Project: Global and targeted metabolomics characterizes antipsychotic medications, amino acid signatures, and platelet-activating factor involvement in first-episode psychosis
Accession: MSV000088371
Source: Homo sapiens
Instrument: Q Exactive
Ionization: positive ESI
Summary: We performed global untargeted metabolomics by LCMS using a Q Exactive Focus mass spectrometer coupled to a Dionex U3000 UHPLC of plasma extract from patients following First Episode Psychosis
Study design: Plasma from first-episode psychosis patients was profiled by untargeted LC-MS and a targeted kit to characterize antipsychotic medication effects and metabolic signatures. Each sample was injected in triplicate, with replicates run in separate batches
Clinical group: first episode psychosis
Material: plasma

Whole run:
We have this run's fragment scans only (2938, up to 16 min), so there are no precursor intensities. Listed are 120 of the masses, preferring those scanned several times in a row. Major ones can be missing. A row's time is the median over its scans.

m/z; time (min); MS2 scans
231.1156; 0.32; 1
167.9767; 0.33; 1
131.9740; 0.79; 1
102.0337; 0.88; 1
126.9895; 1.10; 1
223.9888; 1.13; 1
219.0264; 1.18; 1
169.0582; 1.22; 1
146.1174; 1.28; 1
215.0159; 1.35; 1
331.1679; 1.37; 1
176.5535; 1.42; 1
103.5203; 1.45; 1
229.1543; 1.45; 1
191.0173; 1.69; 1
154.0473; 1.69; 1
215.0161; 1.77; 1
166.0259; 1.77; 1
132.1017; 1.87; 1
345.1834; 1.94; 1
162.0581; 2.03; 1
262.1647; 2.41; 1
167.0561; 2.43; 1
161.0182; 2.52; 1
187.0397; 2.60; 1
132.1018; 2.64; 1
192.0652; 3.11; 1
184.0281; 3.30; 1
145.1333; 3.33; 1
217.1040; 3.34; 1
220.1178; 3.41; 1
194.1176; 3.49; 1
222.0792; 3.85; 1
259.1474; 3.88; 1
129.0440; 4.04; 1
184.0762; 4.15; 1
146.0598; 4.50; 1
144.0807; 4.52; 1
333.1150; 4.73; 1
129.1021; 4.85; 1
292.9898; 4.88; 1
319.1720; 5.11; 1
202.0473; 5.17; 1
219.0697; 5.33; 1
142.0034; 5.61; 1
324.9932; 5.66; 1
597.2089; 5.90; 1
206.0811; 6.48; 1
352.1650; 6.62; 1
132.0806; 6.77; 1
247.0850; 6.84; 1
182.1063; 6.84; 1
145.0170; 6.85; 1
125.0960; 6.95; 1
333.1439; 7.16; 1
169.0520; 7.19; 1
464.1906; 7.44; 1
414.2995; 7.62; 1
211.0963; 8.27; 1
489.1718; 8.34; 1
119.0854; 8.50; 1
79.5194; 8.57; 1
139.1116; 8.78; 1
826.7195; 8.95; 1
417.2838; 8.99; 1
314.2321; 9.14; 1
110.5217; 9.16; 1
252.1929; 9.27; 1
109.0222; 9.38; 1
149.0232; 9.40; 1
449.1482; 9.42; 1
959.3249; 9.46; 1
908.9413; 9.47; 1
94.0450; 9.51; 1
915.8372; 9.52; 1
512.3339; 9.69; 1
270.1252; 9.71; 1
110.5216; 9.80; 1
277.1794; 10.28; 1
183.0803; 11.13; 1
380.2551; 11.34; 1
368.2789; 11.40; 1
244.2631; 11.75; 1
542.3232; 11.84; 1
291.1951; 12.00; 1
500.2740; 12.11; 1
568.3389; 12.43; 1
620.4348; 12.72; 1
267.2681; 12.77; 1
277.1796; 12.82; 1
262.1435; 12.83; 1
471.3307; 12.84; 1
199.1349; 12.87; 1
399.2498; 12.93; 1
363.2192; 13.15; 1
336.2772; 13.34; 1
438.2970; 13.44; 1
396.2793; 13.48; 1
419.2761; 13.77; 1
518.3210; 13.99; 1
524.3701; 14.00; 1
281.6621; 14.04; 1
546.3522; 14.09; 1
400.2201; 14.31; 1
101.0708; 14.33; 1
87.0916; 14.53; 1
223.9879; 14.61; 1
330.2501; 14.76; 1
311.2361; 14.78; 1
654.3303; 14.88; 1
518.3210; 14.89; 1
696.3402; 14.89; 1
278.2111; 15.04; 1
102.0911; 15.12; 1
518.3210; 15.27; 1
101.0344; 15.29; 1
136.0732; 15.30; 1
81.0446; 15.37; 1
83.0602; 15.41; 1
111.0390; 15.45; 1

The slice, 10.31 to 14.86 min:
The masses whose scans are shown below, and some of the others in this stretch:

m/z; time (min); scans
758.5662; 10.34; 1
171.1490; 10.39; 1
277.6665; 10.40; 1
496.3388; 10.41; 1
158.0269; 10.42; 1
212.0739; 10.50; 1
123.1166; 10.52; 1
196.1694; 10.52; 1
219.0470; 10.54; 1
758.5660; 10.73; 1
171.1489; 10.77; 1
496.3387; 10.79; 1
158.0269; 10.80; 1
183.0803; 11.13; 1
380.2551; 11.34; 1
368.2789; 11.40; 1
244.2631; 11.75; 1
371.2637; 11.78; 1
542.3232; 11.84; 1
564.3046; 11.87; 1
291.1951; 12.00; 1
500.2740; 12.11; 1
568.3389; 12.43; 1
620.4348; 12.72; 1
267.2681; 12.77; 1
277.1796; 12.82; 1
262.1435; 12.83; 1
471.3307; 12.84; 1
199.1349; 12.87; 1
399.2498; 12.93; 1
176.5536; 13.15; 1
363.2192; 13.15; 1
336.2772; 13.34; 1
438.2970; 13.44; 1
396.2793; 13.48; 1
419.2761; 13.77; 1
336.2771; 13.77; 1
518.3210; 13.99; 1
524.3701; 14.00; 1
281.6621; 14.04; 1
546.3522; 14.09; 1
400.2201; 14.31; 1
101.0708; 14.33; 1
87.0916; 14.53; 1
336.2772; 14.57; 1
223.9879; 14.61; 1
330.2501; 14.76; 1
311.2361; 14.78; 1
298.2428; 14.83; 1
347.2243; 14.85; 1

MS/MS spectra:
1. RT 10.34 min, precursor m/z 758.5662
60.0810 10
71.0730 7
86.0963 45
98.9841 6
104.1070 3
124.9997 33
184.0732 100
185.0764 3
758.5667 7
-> phosphatidylcholine; PC 34:2; C42H80NO8P; [M+H]+. Only the total of carbons and double bonds is known.
Peaks: 758.5667: precursor; 184.0732: C5H15NO4P+; 124.9997: C2H6O4P+; 98.9841: H4O4P+; 86.0963: C5H12N+; 60.0810: C3H10N+

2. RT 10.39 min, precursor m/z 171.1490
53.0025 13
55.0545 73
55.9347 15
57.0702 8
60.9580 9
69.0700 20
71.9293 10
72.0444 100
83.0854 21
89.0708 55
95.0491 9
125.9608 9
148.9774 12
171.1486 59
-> C9H19N2O+; most likely C9H18N2O as [M+H]+. No structure assigned. Estimated probability 0.94.
Peaks: 171.1486: precursor; 89.0708: C3H9N2O+ (C6H10 lost); 83.0854: C6H11+ (C3H8N2O lost); 72.0444: C3H6NO+ (C6H13N lost); 69.0700: C5H9+ (C4H10N2O lost); 57.0702: C4H9+ (C5H10N2O lost); 55.0545: C4H7+ (C5H12N2O lost); 53.0025: C3HO+
Structure candidates for C9H18N2O [M+H]+, most likely first: 0.39 3-Cyclohexyl-1,1-dimethylurea, CN(C)C(=O)NC1CCCCC1; 0.61 none of these

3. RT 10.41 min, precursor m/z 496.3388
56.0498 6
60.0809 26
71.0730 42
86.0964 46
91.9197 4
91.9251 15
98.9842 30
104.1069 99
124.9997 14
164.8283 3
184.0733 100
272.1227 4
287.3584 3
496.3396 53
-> [M+H]+ of LPC 16:0, C24H50NO7P (rule-based lipid annotation).
Peaks: 496.3396: precursor; 184.0733: C5H15NO4P+; 124.9997: C2H6O4P+; 104.1069: C5H14NO+; 98.9842: H4O4P+; 86.0964: C5H12N+; 60.0809: C3H10N+; 56.0498: C3H6N+

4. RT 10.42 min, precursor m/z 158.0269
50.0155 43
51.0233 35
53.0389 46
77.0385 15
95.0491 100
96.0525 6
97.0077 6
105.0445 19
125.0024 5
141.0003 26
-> C6H7NO2S, seen as [M+H]+. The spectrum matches Benzenesulfonamide, NS(=O)(=O)c1ccccc1 (MSI level 2).
Peaks: 95.0491: C6H7O+ (HNOS lost); 77.0385: C6H5+ phenyl; 53.0389: C4H5+ (C2H3NO2S lost); 51.0233: C4H3+ (C2H5NO2S lost); 50.0155: C4H2+•

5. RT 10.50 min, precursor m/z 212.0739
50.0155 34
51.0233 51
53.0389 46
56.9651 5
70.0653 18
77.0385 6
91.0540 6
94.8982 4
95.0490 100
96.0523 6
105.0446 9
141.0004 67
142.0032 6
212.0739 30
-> Best ion formula, uncertain: C10H14NO2S+. Estimated probability 0.54.
Peaks: 212.0739: precursor; 141.0004: C6H5O2S+ (C4H9N lost); 95.0490: C6H7O+ (C4H7NOS lost); 91.0540: C7H7+ (C3H7NO2S lost); 77.0385: C6H5+ (C4H9NO2S lost); 70.0653: C4H8N+ (C6H6O2S lost); 53.0389: C4H5+ (C6H9NO2S lost); 51.0233: C4H3+ (C6H11NO2S lost); 50.0155: C4H2+•
Structure candidates for C10H13NO2S [M+H]+, most likely first: 0.44 1-(benzenesulfonyl)pyrrolidine, O=S(=O)(c1ccccc1)N1CCCC1; 0.56 none of these

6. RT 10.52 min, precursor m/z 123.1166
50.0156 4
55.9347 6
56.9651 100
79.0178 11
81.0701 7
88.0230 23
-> Best ion formula, uncertain: C9H15+. The call may need more than this one scan. Some main peaks are unassigned, so the spectrum may be mixed.

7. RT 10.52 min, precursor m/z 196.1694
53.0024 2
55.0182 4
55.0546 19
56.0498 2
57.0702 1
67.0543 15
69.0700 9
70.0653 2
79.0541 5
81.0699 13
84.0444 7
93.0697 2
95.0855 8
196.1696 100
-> C12H22NO+; most likely C12H21NO as [M+H]+. No structure assigned. Estimated probability 0.75.
Peaks: 196.1696: precursor; 95.0855: C7H11+ (C5H11NO lost); 93.0697: C7H9+ (C5H13NO lost); 84.0444: C4H6NO+ (C8H16 lost); 81.0699: C6H9+ (C6H13NO lost); 79.0541: C6H7+ (C6H15NO lost); 70.0653: C4H8N+ (C8H14O lost); 69.0700: C5H9+ (C7H13NO lost); 67.0543: C5H7+ (C7H15NO lost); 57.0702: C4H9+ (C8H13NO lost); 56.0498: C3H6N+ (C9H16O lost); 55.0546: C4H7+ (C8H15NO lost); 55.0182: C3H3O+ (C9H19N lost); 53.0024: C3HO+ (C9H21N lost)
Structure candidates for C12H21NO [M+H]+, most likely first: 0.17 5-[(E)-oct-1-enyl]pyrrolidin-2-one, CCCCCCC=CC1CCC(=O)N1; 0.83 none of these

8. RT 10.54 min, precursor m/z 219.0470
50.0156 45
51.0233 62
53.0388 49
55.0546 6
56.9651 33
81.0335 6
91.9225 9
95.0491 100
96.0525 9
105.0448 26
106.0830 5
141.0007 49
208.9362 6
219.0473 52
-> Best structure, with high confidence: Diphenylsulfone, O=S(=O)(c1ccccc1)c1ccccc1 (C12H10O2S, [M+H]+). Estimated probability 0.92. Class: Benzene and substituted derivatives.
Peaks: 219.0473: precursor; 141.0007: C6H5O2S+ (piece *S(=O)(=O)c1ccccc1); 95.0491: C6H7O+ (C6H4OS lost); 81.0335: C5H5O+ (C7H6OS lost); 55.0546: C4H7+ (C8H4O2S lost); 53.0388: C4H5+ (C8H6O2S lost); 51.0233: C4H3+ (C8H8O2S lost); 50.0156: C4H2+•
Structure candidates for C12H10O2S [M+H]+, most likely first: 0.92 Diphenylsulfone, O=S(=O)(c1ccccc1)c1ccccc1; 0.08 none of these

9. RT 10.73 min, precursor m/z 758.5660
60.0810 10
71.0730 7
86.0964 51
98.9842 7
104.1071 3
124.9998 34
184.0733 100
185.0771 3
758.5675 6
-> [M+H]+ of PC 34:2, C42H80NO8P (rule-based lipid annotation).
Peaks: 758.5675: precursor; 184.0733: C5H15NO4P+; 124.9998: C2H6O4P+; 98.9842: H4O4P+; 86.0964: C5H12N+; 60.0810: C3H10N+

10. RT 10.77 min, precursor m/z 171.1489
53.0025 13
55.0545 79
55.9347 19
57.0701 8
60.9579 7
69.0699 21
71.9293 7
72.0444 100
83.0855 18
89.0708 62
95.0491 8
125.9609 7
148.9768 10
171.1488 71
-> C9H19N2O+; most likely C9H18N2O as [M+H]+. No structure assigned. Estimated probability 0.95.
Peaks: 171.1488: precursor; 89.0708: C3H9N2O+ (C6H10 lost); 83.0855: C6H11+ (C3H8N2O lost); 72.0444: C3H6NO+ (C6H13N lost); 69.0699: C5H9+ (C4H10N2O lost); 57.0701: C4H9+ (C5H10N2O lost); 55.0545: C4H7+ (C5H12N2O lost); 53.0025: C3HO+
Structure candidates for C9H18N2O [M+H]+, most likely first: 0.31 3-Cyclohexyl-1,1-dimethylurea, CN(C)C(=O)NC1CCCCC1; 0.03 N,N,4,4,6-pentamethyl-5,6-dihydro-1,3-oxazin-2-amine, CC1CC(C)(C)N=C(N(C)C)O1; 0.66 none of these

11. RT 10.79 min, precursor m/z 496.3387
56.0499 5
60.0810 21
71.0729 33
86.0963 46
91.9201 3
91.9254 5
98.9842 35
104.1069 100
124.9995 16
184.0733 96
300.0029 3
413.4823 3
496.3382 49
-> lysophosphatidylcholine; LPC 16:0; C24H50NO7P; [M+H]+.
Peaks: 496.3382: precursor; 184.0733: C5H15NO4P+; 124.9995: C2H6O4P+; 104.1069: C5H14NO+; 98.9842: H4O4P+; 86.0963: C5H12N+; 60.0810: C3H10N+; 56.0499: C3H6N+

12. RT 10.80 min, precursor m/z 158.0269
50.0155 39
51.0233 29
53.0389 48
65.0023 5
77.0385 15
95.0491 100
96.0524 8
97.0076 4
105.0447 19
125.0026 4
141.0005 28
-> C6H7NO2S, seen as [M+H]+. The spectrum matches Benzenesulfonamide, NS(=O)(=O)c1ccccc1 (MSI level 2). Stereochemistry is not determined.
Peaks: 95.0491: C6H7O+ (HNOS lost); 77.0385: C6H5+ phenyl; 65.0023: C4HO+ (C2H7NOS lost); 53.0389: C4H5+ (C2H3NO2S lost); 51.0233: C4H3+ (C2H5NO2S lost); 50.0155: C4H2+•

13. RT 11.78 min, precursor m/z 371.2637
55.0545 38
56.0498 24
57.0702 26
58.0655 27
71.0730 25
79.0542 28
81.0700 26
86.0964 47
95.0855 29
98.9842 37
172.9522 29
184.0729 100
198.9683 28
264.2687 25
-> Low-mass fragments fit 95.0855 C7H11+, 86.0964 C5H12N+, 81.0700 C6H9+, 79.0542 C6H7+, 58.0655 C3H8N+, 57.0702 C4H9+, 56.0498 C3H6N+, 55.0545 C4H7+.

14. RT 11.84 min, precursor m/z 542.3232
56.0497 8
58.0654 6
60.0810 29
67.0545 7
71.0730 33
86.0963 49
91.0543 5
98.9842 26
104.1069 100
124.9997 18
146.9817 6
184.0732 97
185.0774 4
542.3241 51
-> Best ion formula, uncertain: C26H50NNaO7P+. This ion alone may not settle the call. Estimated probability 0.89.
Peaks: 542.3241: precursor; 146.9817: C2H5NaO4P+; 104.1069: C5H14NO+; 91.0543: C7H7+; 86.0963: C5H12N+; 67.0545: C5H7+; 60.0810: C3H10N+; 58.0654: C3H8N+; 56.0497: C3H6N+

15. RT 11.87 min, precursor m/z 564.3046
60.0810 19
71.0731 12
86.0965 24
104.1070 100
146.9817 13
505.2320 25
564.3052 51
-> A weak lead: LPC 20:5, C28H48NO7P, [M+Na]+. Estimated probability 0.51.
Peaks: 564.3052: precursor; 505.2320: C25H39NaO7P+ (C3H9N lost); 146.9817: C2H5NaO4P+; 104.1070: C5H14NO+; 86.0965: C5H12N+; 60.0810: C3H10N+

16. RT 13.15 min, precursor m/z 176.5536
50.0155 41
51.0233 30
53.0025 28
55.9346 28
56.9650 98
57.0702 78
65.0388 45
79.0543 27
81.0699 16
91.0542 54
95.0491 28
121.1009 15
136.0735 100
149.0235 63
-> Unassigned.

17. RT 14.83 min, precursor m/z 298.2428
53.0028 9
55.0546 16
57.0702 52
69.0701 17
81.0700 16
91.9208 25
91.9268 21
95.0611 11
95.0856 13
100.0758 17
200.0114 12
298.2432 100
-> Low-mass fragments fit 95.0856 C7H11+, 81.0700 C6H9+, 69.0701 C5H9+, 57.0702 C4H9+, 55.0546 C4H7+.

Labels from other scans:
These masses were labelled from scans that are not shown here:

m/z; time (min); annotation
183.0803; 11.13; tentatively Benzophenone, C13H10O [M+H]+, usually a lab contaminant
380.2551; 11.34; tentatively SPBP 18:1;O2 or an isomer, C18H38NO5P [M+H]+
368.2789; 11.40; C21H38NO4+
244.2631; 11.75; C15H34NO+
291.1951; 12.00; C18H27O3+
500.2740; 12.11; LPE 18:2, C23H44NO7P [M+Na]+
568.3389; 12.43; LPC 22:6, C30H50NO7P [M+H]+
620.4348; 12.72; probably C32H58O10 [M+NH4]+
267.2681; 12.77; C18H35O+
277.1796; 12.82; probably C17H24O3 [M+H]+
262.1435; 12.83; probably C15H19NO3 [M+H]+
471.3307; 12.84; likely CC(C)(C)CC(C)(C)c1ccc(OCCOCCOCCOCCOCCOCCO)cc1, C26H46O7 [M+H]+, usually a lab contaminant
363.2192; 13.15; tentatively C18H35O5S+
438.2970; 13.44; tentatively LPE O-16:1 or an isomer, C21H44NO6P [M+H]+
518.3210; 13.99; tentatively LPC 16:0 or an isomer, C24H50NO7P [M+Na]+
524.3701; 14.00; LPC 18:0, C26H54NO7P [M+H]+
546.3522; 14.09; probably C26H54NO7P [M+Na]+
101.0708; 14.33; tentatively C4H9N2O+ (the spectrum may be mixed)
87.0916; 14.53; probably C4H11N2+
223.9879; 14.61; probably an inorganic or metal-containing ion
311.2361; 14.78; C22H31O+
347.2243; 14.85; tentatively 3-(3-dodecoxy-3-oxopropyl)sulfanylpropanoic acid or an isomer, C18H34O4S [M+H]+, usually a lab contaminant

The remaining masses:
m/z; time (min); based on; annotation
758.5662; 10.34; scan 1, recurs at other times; PC 34:2, C42H80NO8P [M+H]+ (perhaps background, or a peak's tail)
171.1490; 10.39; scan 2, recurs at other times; probably C9H18N2O [M+H]+ (perhaps background, or a peak's tail)
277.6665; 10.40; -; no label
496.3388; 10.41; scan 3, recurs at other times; LPC 16:0, C24H50NO7P [M+H]+ (perhaps background, or a peak's tail)
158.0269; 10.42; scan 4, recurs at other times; putatively Benzenesulfonamide, C6H7NO2S [M+H]+ (perhaps background, or a peak's tail)
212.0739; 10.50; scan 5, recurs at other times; tentatively C10H14NO2S+ (perhaps background, or a peak's tail)
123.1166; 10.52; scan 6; tentatively C9H15+ (the spectrum may be mixed)
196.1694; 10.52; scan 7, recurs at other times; probably C12H21NO [M+H]+ (perhaps background, or a peak's tail)
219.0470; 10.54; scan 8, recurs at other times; Diphenylsulfone, C12H10O2S [M+H]+, usually a lab contaminant (perhaps background, or a peak's tail)
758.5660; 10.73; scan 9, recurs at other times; PC 34:2, C42H80NO8P [M+H]+ (perhaps background, or a peak's tail)
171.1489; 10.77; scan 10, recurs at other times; probably C9H18N2O [M+H]+ (perhaps background, or a peak's tail)
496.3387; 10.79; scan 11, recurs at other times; LPC 16:0, C24H50NO7P [M+H]+ (perhaps background, or a peak's tail)
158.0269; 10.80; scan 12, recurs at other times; putatively Benzenesulfonamide, C6H7NO2S [M+H]+ (perhaps background, or a peak's tail)
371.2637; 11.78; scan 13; no label
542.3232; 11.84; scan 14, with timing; tentatively C26H50NNaO7P+, though it may just be [M+H]+ of the molecule that gives 564.3046 (tentatively LPC 20:5)
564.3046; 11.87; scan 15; tentatively LPC 20:5, C28H48NO7P [M+Na]+
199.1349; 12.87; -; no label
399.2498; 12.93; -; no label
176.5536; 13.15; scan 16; no label
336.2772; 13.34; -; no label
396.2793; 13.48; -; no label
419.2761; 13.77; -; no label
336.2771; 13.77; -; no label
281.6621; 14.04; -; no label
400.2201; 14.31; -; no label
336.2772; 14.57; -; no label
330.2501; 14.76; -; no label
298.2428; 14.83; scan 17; no label